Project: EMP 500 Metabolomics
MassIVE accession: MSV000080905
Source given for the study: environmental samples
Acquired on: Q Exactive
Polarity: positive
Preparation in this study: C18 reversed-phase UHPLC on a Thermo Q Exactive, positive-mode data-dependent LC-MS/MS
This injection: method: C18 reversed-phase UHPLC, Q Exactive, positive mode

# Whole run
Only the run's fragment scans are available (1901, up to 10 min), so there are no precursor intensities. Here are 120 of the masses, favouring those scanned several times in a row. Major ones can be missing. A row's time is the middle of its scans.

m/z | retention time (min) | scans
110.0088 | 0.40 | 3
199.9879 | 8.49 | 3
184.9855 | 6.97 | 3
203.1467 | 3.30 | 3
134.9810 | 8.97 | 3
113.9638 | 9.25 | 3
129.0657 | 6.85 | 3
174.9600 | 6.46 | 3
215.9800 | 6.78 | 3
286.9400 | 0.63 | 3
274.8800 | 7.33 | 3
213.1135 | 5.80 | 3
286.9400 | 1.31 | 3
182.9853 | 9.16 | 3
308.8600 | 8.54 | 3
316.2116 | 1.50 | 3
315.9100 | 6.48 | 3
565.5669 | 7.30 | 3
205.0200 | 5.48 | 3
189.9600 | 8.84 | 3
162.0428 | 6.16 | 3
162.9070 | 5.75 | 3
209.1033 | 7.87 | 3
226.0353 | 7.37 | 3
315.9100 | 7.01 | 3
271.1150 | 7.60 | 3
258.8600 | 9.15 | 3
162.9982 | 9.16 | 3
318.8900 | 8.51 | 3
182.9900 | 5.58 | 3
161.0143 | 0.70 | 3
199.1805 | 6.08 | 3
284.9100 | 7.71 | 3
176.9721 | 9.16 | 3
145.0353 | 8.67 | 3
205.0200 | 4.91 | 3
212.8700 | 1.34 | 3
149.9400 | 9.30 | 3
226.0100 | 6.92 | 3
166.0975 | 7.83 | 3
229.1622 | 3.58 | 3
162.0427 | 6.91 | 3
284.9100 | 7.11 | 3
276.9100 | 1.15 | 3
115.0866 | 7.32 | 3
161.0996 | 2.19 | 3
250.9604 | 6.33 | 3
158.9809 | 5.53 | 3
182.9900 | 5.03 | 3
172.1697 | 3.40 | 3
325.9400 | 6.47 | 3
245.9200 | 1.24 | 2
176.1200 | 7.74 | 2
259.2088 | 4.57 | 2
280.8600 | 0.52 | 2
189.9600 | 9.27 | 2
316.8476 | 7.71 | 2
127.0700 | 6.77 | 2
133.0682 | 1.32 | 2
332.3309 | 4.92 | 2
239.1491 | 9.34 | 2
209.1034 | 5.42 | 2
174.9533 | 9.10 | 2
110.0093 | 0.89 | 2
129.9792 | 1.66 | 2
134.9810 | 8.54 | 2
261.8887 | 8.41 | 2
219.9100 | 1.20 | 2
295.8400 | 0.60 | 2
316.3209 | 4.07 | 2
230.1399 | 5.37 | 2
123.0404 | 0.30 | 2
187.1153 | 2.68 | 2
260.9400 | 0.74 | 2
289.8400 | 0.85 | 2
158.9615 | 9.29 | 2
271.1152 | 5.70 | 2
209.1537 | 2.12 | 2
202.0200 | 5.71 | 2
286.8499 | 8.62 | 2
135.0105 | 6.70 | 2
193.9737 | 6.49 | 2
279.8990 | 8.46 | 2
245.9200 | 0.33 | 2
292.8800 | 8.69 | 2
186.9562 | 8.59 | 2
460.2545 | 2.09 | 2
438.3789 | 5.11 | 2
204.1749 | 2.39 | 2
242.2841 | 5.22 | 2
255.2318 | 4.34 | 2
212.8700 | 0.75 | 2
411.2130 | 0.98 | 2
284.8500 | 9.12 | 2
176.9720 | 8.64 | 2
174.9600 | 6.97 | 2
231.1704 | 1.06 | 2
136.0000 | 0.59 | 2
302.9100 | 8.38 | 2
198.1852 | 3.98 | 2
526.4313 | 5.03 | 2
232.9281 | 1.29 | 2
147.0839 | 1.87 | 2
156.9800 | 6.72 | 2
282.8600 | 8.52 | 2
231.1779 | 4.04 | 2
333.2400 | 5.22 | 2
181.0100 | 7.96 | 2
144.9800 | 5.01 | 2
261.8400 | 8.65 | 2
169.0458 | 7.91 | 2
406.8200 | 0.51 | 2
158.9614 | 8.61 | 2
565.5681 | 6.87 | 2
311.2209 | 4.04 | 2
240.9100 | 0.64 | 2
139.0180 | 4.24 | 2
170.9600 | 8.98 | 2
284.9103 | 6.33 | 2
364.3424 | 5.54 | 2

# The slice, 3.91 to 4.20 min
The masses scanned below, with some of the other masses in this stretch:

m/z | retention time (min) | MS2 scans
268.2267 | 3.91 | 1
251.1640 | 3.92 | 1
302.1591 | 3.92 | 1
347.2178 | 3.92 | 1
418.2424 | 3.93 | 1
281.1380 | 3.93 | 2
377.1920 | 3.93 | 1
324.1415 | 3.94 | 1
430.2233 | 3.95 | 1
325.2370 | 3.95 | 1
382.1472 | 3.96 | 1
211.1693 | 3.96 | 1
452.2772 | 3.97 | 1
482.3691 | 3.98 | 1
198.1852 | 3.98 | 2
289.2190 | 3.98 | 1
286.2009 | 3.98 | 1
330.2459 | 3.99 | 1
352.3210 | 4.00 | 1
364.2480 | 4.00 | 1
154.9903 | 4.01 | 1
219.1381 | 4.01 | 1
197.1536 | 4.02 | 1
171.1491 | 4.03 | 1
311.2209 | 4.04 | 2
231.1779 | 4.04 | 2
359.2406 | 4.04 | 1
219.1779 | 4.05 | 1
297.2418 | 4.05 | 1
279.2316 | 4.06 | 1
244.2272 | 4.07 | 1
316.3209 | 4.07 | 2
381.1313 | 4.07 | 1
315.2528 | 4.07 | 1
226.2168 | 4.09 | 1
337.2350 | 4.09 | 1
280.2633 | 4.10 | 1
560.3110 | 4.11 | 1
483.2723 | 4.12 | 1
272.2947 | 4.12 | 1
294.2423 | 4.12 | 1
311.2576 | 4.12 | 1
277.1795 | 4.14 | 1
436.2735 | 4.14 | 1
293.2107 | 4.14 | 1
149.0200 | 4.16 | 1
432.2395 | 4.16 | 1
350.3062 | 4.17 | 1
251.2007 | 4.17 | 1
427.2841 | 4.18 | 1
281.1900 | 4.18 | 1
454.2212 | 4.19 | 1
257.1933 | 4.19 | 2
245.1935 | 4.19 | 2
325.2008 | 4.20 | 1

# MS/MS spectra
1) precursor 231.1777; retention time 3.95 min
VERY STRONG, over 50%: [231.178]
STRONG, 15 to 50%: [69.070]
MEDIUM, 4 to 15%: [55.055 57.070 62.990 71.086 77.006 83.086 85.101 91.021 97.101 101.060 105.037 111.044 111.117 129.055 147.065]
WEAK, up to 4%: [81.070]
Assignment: C13H27OS+; most likely C13H26OS as [M+H]+. No structure assigned. Estimated probability 0.75.
Possible structures for C13H26OS [M+H]+ (probability):
- 1-sulfinyltridecane, CCCCCCCCCCCCC=S=O 10%
- not listed 90%
Peak formulas, by exact mass:
- 231.178: C13H27OS+ precursor
- 111.117: C8H15+
- 105.037: C4H9OS+
- 97.101: C7H13+
- 91.021: C3H7OS+
- 85.101: C6H13+
- 83.086: C6H11+
- 81.070: C6H9+
- 77.006: C2H5OS+
- 71.086: C5H11+
- 69.070: C5H9+
- 62.990: CH3OS+
- 57.070: C4H9+
- 55.055: C4H7+

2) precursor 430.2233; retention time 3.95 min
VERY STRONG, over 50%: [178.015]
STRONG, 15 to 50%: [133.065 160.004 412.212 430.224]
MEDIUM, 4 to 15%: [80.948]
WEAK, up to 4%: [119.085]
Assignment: C19H37NNaO6S+; most likely C19H37NO6S as [M+Na]+. No structure assigned. Estimated probability 0.95. Class: Fatty Acyls.
Peak formulas, by exact mass:
- 430.224: C19H37NNaO6S+ precursor
- 412.212: C19H35NNaO5S+
- 160.004: C3H7NNaO3S+
- 133.065: C9H9O+

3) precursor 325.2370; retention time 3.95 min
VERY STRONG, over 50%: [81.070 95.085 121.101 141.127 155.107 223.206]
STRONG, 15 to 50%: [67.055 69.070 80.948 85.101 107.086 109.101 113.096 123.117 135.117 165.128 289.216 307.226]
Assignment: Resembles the [M+H-2H2O]+ spectrum of 8-hydroxy-8-(3-octyloxiran-2-yl)octanoic acid (CCCCCCCCC1OC1C(O)CCCCCCC(=O)O, m/z 279.2319); the precursor differs by +CH2O2. That gives C19H33O4+. The scaffold is a hypothesis.
Peak formulas, by exact mass:
- 307.226: C19H31O3+
- 289.216: C19H29O2+
- 155.107: C9H15O2+
- 141.127: C9H17O+
- 135.117: C10H15+
- 123.117: C9H15+
- 121.101: C9H13+
- 109.101: C8H13+
- 107.086: C8H11+
- 95.085: C7H11+
- 85.101: C6H13+
- 81.070: C6H9+
- 69.070: C5H9+
- 67.055: C5H7+

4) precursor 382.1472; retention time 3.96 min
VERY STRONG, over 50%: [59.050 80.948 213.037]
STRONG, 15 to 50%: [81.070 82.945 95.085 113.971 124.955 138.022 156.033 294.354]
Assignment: Fragments with one fitting formula: 95.085 C7H11+, 81.070 C6H9+, 59.050 C3H7O+.

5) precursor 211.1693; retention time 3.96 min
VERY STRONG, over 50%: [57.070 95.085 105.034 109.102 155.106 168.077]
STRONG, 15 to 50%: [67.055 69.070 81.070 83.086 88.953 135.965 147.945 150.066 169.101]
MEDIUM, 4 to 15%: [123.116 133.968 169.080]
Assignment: Composition C13H23O2+; not identified further. Estimated probability 1.00.
Possible structures for C13H22O2 [M+H]+ (probability):
- 1,5-Dimethyl-1-vinylhex-4-enyl propionate, C=CC(C)(CCC=C(C)C)OC(=O)CC 25%
- Bornyl propanoate, CCC(=O)OC1CC2CCC1(C)C2(C)C 13%
- ethyl (3E)-4,8-dimethylnona-3,7-dienoate, CCOC(=O)CC=C(C)CCC=C(C)C 9%
- 3,8-dimethylnona-1,7-dien-3-yl acetate, C=CC(C)(CCCC=C(C)C)OC(C)=O (in silico) 3%
- not listed 50%
Peak formulas, by exact mass:
- 155.106: C9H15O2+
- 123.116: C9H15+
- 109.102: C8H13+
- 95.085: C7H11+
- 83.086: C6H11+
- 81.070: C6H9+
- 69.070: C5H9+
- 67.055: C5H7+
- 57.070: C4H9+

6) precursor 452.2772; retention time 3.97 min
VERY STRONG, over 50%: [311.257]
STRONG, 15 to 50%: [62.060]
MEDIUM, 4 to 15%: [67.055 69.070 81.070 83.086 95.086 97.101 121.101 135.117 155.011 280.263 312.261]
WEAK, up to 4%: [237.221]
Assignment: Lipid: LPE 16:1 (C21H42NO7P, [M+H]+).
Peak formulas, by exact mass:
- 311.257: C19H35O3+
- 280.263: C18H34NO+
- 155.011: C3H8O5P+
- 135.117: C10H15+
- 121.101: C9H13+
- 97.101: C7H13+
- 95.086: C7H11+
- 83.086: C6H11+
- 81.070: C6H9+
- 69.070: C5H9+
- 67.055: C5H7+
- 62.060: C2H8NO+

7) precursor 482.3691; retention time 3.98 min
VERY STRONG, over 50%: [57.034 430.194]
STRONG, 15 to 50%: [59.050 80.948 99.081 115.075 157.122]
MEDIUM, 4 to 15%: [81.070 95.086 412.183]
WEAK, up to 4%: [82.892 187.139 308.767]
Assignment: C24H52NO8+; most likely C24H48O8 as [M+NH4]+. No structure assigned. Estimated probability 0.83. Class: Organooxygen compounds.
Possible structures for C24H48O8 [M+NH4]+ (probability):
- C=CCOCC(C)OCC(C)OCC(C)OCC(C)OCC(C)OCC(C)OCC(C)O (in silico) 22%
- not listed 78%
Peak formulas, by exact mass:
- 157.122: C9H17O2+
- 115.075: C6H11O2+
- 99.081: C6H11O+
- 95.086: C7H11+
- 81.070: C6H9+
- 59.050: C3H7O+
- 57.034: C3H5O+

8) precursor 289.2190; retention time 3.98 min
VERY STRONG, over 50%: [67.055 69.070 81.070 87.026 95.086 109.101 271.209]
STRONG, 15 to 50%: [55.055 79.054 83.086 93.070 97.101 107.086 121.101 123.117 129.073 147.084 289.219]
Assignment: Formula candidates: C16H33O2S+ 0.48. Mass differences fit H2O to 271.209. Fragments with one fitting formula: 97.101 C7H13+, 83.086 C6H11+, 81.070 C6H9+, 79.054 C6H7+, 69.070 C5H9+, 67.055 C5H7+, 55.055 C4H7+.

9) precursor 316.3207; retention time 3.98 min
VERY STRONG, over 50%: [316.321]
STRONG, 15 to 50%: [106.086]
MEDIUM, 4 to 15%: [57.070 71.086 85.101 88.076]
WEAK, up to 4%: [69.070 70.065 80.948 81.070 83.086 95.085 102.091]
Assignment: Composition C19H42NO2+; not identified further. Estimated probability 1.00.
Peak formulas, by exact mass:
- 316.321: C19H42NO2+ precursor
- 95.085: C7H11+
- 85.101: C6H13+
- 81.070: C6H9+
- 71.086: C5H11+
- 69.070: C5H9+
- 57.070: C4H9+

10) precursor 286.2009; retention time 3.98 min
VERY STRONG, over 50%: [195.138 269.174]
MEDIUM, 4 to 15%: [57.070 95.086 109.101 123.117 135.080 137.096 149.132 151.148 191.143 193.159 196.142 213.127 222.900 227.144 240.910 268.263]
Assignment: Composition C15H28NO4+; not identified further. Estimated probability 1.00.
Peak formulas, by exact mass:
- 269.174: C15H25O4+
- 195.138: C12H19O2+
- 193.159: C13H21O+
- 191.143: C13H19O+
- 151.148: C11H19+
- 149.132: C11H17+
- 137.096: C9H13O+
- 135.080: C9H11O+
- 123.117: C9H15+
- 109.101: C8H13+
- 95.086: C7H11+
- 57.070: C4H9+

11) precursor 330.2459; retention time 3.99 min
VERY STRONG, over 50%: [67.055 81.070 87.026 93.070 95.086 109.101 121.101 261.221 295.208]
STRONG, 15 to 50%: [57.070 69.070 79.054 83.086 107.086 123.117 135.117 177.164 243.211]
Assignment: Best formula C18H35NO2S as [M+H]+; not identified further.
Peak formulas, by exact mass:
- 295.208: C18H31OS+
- 261.221: C18H29O+
- 243.211: C18H27+
- 177.164: C13H21+
- 135.117: C10H15+
- 123.117: C9H15+
- 121.101: C9H13+
- 109.101: C8H13+
- 107.086: C8H11+
- 95.086: C7H11+
- 93.070: C7H9+
- 87.026: C4H7S+
- 83.086: C6H11+
- 81.070: C6H9+
- 79.054: C6H7+
- 69.070: C5H9+
- 67.055: C5H7+
- 57.070: C4H9+

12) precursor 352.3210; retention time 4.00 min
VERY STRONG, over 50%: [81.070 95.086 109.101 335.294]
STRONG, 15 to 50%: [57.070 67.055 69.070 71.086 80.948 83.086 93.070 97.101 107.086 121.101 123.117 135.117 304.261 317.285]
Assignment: Composition C22H42NO2+; not identified further. Estimated probability 1.00.
Peak formulas, by exact mass:
- 335.294: C22H39O2+
- 317.285: C22H37O+
- 135.117: C10H15+
- 123.117: C9H15+
- 121.101: C9H13+
- 109.101: C8H13+
- 107.086: C8H11+
- 97.101: C7H13+
- 95.086: C7H11+
- 93.070: C7H9+
- 83.086: C6H11+
- 81.070: C6H9+
- 71.086: C5H11+
- 69.070: C5H9+
- 67.055: C5H7+
- 57.070: C4H9+

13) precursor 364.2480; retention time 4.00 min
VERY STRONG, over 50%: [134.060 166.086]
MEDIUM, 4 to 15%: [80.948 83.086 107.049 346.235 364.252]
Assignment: Best ion formula, uncertain: C21H34NO4+. Estimated probability 0.88.
Peak formulas, by exact mass:
- 364.252: C21H34NO4+ precursor
- 166.086: C9H12NO2+
- 134.060: C8H8NO+
- 107.049: C7H7O+
- 83.086: C6H11+

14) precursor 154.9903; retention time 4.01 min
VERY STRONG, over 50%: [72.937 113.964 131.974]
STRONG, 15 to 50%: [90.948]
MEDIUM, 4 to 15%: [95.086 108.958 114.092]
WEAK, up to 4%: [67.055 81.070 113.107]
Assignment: Likely inorganic or metal-containing ion. Estimated probability 0.80.

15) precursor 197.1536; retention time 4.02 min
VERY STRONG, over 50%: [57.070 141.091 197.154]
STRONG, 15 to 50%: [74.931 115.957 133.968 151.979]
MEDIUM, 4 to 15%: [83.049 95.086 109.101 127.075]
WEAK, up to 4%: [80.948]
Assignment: C12H21O2+; most likely C12H20O2 as [M+H]+. No structure assigned. Estimated probability 0.90.
Peak formulas, by exact mass:
- 197.154: C12H21O2+ precursor
- 141.091: C8H13O2+
- 127.075: C7H11O2+
- 109.101: C8H13+
- 95.086: C7H11+
- 83.049: C5H7O+
- 57.070: C4H9+

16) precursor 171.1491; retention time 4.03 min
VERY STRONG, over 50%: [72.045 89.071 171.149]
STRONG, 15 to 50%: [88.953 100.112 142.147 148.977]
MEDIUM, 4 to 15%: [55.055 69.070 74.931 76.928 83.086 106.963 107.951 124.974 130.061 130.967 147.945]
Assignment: C9H19N2O+; most likely C9H18N2O as [M+H]+. No structure assigned. Estimated probability 0.89.
Possible structures for C9H18N2O [M+H]+ (probability):
- 3-Cyclohexyl-1,1-dimethylurea, CN(C)C(=O)NC1CCCCC1 32%
- 1-Cyclohexyl-3-ethylurea, CCNC(=O)NC1CCCCC1 4%
- not listed 64%
Peak formulas, by exact mass:
- 171.149: C9H19N2O+ precursor
- 100.112: C6H14N+
- 89.071: C3H9N2O+
- 83.086: C6H11+
- 72.045: C3H6NO+
- 69.070: C5H9+
- 55.055: C4H7+

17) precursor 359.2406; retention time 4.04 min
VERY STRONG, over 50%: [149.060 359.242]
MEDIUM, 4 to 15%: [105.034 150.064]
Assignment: Best ion formula, uncertain: C17H36NaO6+. Another ion of the same compound would help confirm this.

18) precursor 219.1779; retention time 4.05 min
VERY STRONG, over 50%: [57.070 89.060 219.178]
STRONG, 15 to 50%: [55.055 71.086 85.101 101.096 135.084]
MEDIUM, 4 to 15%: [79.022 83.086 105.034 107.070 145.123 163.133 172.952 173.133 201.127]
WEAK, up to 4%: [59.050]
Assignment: C12H27OS+; most likely C12H26OS as [M+H]+. No structure assigned. Estimated probability 0.84.
Peak formulas, by exact mass:
- 219.178: C12H27OS+ precursor
- 135.084: C6H15OS+
- 101.096: C6H13O+
- 85.101: C6H13+
- 83.086: C6H11+
- 79.022: C2H7OS+
- 71.086: C5H11+
- 57.070: C4H9+
- 55.055: C4H7+

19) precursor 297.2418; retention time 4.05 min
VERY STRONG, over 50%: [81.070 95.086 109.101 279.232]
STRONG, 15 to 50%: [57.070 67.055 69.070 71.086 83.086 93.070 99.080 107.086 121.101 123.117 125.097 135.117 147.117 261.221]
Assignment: Tentatively the lipid FA 18:1;O2 (C18H34O4, [M+H-H2O]+). Estimated probability 0.54.
Peak formulas, by exact mass:
- 279.232: C18H31O2+
- 261.221: C18H29O+
- 147.117: C11H15+
- 135.117: C10H15+
- 125.097: C8H13O+
- 123.117: C9H15+
- 121.101: C9H13+
- 109.101: C8H13+
- 107.086: C8H11+
- 99.080: C6H11O+
- 95.086: C7H11+
- 93.070: C7H9+
- 83.086: C6H11+
- 81.070: C6H9+
- 71.086: C5H11+
- 69.070: C5H9+
- 67.055: C5H7+
- 57.070: C4H9+

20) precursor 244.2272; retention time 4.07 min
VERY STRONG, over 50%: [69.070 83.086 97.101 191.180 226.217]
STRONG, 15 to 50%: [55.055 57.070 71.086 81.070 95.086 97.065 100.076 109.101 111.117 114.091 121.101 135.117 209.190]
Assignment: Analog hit: FA 14:1 | [M+H]+ | delta +17.0265 | +H3N. Ion formula C14H30NO2+. Reads as ammonia added, most simply the ammonium adduct of the same compound. The link is tentative.
Peak formulas, by exact mass:
- 226.217: C14H28NO+
- 209.190: C14H25O+
- 191.180: C14H23+
- 121.101: C9H13+
- 114.091: C6H12NO+
- 111.117: C8H15+
- 109.101: C8H13+
- 100.076: C5H10NO+
- 97.101: C7H13+
- 97.065: C6H9O+
- 95.086: C7H11+
- 83.086: C6H11+
- 81.070: C6H9+
- 71.086: C5H11+
- 69.070: C5H9+
- 57.070: C4H9+
- 55.055: C4H7+

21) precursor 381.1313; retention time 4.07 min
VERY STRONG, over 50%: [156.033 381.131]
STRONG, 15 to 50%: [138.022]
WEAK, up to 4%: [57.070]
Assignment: Best ion formula, uncertain: C20H22NaO6+. This scan alone may not settle the call.

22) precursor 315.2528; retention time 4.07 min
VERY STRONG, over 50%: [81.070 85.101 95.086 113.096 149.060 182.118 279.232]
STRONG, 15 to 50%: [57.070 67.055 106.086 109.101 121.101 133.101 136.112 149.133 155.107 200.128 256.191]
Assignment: Comes out with scan 19, and the two masses fit one molecule, C18H34O4, as [M+H-H2O]+ there and [M+H]+ here. Tentatively the lipid FA 18:1;O2 (C18H34O4, [M+H]+). Estimated probability 0.50.
Peak formulas, by exact mass:
- 279.232: C18H31O2+
- 155.107: C9H15O2+
- 149.133: C11H17+
- 133.101: C10H13+
- 121.101: C9H13+
- 113.096: C7H13O+
- 109.101: C8H13+
- 95.086: C7H11+
- 85.101: C6H13+
- 81.070: C6H9+
- 67.055: C5H7+
- 57.070: C4H9+

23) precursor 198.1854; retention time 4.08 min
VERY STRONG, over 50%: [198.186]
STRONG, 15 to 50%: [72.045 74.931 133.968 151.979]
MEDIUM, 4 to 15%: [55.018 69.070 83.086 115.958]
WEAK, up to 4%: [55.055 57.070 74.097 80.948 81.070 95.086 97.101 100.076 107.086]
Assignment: Composition C12H24NO+; not identified further.

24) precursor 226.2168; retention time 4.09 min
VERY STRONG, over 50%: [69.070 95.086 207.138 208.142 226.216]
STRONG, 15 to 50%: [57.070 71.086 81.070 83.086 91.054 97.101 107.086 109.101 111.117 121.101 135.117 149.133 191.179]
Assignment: Composition C14H28NO+; not identified further. Estimated probability 0.98.
Peak formulas, by exact mass:
- 226.216: C14H28NO+ precursor
- 191.179: C14H23+
- 149.133: C11H17+
- 121.101: C9H13+
- 111.117: C8H15+
- 109.101: C8H13+
- 107.086: C8H11+
- 97.101: C7H13+
- 95.086: C7H11+
- 91.054: C7H7+
- 83.086: C6H11+
- 81.070: C6H9+
- 71.086: C5H11+
- 69.070: C5H9+
- 57.070: C4H9+

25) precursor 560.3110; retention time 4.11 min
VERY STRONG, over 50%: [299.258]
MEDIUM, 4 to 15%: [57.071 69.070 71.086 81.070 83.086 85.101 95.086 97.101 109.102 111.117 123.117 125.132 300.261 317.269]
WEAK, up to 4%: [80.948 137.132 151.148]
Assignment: Fragments with one fitting formula: 123.117 C9H15+, 111.117 C8H15+, 109.102 C8H13+, 97.101 C7H13+, 95.086 C7H11+, 83.086 C6H11+, 81.070 C6H9+, 71.086 C5H11+, 69.070 C5H9+, 57.071 C4H9+.

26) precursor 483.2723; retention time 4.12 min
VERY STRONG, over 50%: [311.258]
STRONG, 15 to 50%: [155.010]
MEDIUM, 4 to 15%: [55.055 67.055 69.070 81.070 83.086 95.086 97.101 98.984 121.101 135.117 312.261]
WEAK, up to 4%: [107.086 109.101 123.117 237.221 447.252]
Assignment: C22H44O9P+; most likely C22H43O9P as [M+H]+. No structure assigned. Estimated probability 0.96.
Peak formulas, by exact mass:
- 311.258: C19H35O3+
- 155.010: C3H8O5P+
- 135.117: C10H15+
- 121.101: C9H13+
- 98.984: H4O4P+
- 97.101: C7H13+
- 95.086: C7H11+
- 83.086: C6H11+
- 81.070: C6H9+
- 69.070: C5H9+
- 67.055: C5H7+
- 55.055: C4H7+

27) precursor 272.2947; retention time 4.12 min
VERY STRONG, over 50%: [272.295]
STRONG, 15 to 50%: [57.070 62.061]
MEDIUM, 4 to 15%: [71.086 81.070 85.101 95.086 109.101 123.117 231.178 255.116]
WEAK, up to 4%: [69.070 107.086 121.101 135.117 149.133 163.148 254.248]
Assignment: C17H38NO+; most likely C17H37NO as [M+H]+. No structure assigned. Estimated probability 0.94.
Peak formulas, by exact mass:
- 272.295: C17H38NO+ precursor
- 123.117: C9H15+
- 109.101: C8H13+
- 95.086: C7H11+
- 85.101: C6H13+
- 81.070: C6H9+
- 71.086: C5H11+
- 69.070: C5H9+
- 62.061: C2H8NO+
- 57.070: C4H9+

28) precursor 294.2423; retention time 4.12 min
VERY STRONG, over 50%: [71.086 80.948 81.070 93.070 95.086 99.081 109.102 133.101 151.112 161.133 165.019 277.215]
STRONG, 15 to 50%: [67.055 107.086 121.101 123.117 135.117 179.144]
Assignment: Composition C18H32NO2+; not identified further. Estimated probability 0.99.
Peak formulas, by exact mass:
- 277.215: C18H29O2+
- 179.144: C12H19O+
- 161.133: C12H17+
- 151.112: C10H15O+
- 135.117: C10H15+
- 133.101: C10H13+
- 123.117: C9H15+
- 121.101: C9H13+
- 109.102: C8H13+
- 107.086: C8H11+
- 99.081: C6H11O+
- 95.086: C7H11+
- 93.070: C7H9+
- 81.070: C6H9+
- 71.086: C5H11+
- 67.055: C5H7+

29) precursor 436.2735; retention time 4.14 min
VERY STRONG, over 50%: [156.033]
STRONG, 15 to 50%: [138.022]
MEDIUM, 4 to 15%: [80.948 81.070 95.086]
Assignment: Best ion formula, uncertain: C21H42NO6S+. Estimated probability 0.60.
Peak formulas, by exact mass:
- 156.033: C3H10NO4S+
- 138.022: C3H8NO3S+
- 95.086: C7H11+
- 81.070: C6H9+

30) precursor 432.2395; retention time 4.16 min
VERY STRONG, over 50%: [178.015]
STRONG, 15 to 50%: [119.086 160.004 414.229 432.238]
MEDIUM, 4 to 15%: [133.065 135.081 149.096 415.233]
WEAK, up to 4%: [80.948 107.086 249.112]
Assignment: C19H39NNaO6S+; most likely C19H39NO6S as [M+Na]+. No structure assigned. Estimated probability 0.87.
Peak formulas, by exact mass:
- 432.238: C19H39NNaO6S+ precursor
- 414.229: C19H37NNaO5S+
- 160.004: C3H7NNaO3S+
- 149.096: C10H13O+
- 135.081: C9H11O+
- 133.065: C9H9O+
- 119.086: C9H11+

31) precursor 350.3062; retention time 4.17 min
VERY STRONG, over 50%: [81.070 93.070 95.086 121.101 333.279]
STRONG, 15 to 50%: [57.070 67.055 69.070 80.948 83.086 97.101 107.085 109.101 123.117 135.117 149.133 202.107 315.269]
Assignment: Composition C22H40NO2+; not identified further. Estimated probability 1.00.
Peak formulas, by exact mass:
- 333.279: C22H37O2+
- 315.269: C22H35O+
- 149.133: C11H17+
- 135.117: C10H15+
- 123.117: C9H15+
- 121.101: C9H13+
- 109.101: C8H13+
- 107.085: C8H11+
- 97.101: C7H13+
- 95.086: C7H11+
- 93.070: C7H9+
- 83.086: C6H11+
- 81.070: C6H9+
- 69.070: C5H9+
- 67.055: C5H7+
- 57.070: C4H9+

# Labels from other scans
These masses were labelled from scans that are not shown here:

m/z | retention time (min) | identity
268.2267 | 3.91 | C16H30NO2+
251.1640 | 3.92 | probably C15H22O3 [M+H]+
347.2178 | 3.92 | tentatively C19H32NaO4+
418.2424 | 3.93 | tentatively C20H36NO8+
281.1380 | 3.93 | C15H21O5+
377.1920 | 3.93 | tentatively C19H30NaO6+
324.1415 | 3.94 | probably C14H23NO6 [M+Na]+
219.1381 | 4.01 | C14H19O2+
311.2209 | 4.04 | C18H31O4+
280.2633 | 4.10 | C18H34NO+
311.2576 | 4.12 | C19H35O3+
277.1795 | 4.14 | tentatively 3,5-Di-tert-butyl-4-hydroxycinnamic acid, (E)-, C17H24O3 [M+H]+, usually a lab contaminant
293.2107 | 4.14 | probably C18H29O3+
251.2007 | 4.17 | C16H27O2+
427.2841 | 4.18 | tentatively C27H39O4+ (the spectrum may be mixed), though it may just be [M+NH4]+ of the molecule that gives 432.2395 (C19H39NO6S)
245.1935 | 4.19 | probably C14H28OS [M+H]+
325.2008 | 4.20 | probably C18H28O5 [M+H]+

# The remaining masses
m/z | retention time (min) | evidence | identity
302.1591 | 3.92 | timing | probably [M+H]+ of the molecule that gives 324.1415 (C14H23NO6)
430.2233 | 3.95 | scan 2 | probably C19H37NO6S [M+Na]+
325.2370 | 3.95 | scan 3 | C19H33O4+
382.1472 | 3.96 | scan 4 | unassigned
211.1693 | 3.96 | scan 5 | C13H23O2+
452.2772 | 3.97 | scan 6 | LPE 16:1, C21H42NO7P [M+H]+
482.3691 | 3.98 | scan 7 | probably C24H48O8 [M+NH4]+
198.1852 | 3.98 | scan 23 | probably C12H24NO+
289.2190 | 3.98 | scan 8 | unassigned
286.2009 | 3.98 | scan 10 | C15H28NO4+
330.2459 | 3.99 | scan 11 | probably C18H35NO2S [M+H]+
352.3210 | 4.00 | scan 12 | C22H42NO2+
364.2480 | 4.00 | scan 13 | tentatively C21H34NO4+
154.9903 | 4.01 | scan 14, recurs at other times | probably an inorganic or metal-containing ion (perhaps background, or a peak's tail)
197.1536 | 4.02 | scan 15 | probably C12H20O2 [M+H]+
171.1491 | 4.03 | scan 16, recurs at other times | probably C9H18N2O [M+H]+ (perhaps background, or a peak's tail)
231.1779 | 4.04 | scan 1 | probably C13H26OS [M+H]+
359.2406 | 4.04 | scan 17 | tentatively C17H36NaO6+
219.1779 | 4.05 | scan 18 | probably C12H26OS [M+H]+
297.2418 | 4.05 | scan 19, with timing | probably [M+H-H2O]+ of the molecule that gives 315.2528 (tentatively FA 18:1;O2)
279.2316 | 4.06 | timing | probably [M+H-2H2O]+ of the molecule that gives 315.2528 (tentatively FA 18:1;O2)
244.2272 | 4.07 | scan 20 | C14H30NO2+
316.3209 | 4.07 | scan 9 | C19H42NO2+
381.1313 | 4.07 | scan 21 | tentatively C20H22NaO6+
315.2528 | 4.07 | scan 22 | tentatively FA 18:1;O2, C18H34O4 [M+H]+
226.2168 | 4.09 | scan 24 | C14H28NO+
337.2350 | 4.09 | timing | probably [M+Na]+ of the molecule that gives 315.2528 (tentatively FA 18:1;O2)
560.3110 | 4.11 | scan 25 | unassigned
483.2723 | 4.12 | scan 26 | probably C22H43O9P [M+H]+
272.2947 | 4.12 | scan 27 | probably C17H37NO [M+H]+
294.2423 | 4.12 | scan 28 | C18H32NO2+
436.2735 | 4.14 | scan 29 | tentatively C21H42NO6S+
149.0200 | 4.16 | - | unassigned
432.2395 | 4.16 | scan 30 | probably C19H39NO6S [M+Na]+
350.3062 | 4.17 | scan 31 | C22H40NO2+
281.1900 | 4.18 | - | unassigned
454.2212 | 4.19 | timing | probably [M+2Na-H]+ of the molecule that gives 432.2395 (C19H39NO6S)
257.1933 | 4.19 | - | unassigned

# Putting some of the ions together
- At 3.94 min, 2 masses probably come from one molecule, C14H23NO6: 324.1415 [M+Na]+ and 302.1591 [M+H]+.
- At 4.07 min, 4 masses probably come from one molecule, tentatively FA 18:1;O2 (C18H34O4): 315.2528 [M+H]+, 337.2350 [M+Na]+, 297.2418 [M+H-H2O]+ and 279.2316 [M+H-2H2O]+.
- At 4.16 min, 2 masses probably come from one molecule, C19H39NO6S: 432.2395 [M+Na]+ and 454.2212 [M+2Na-H]+.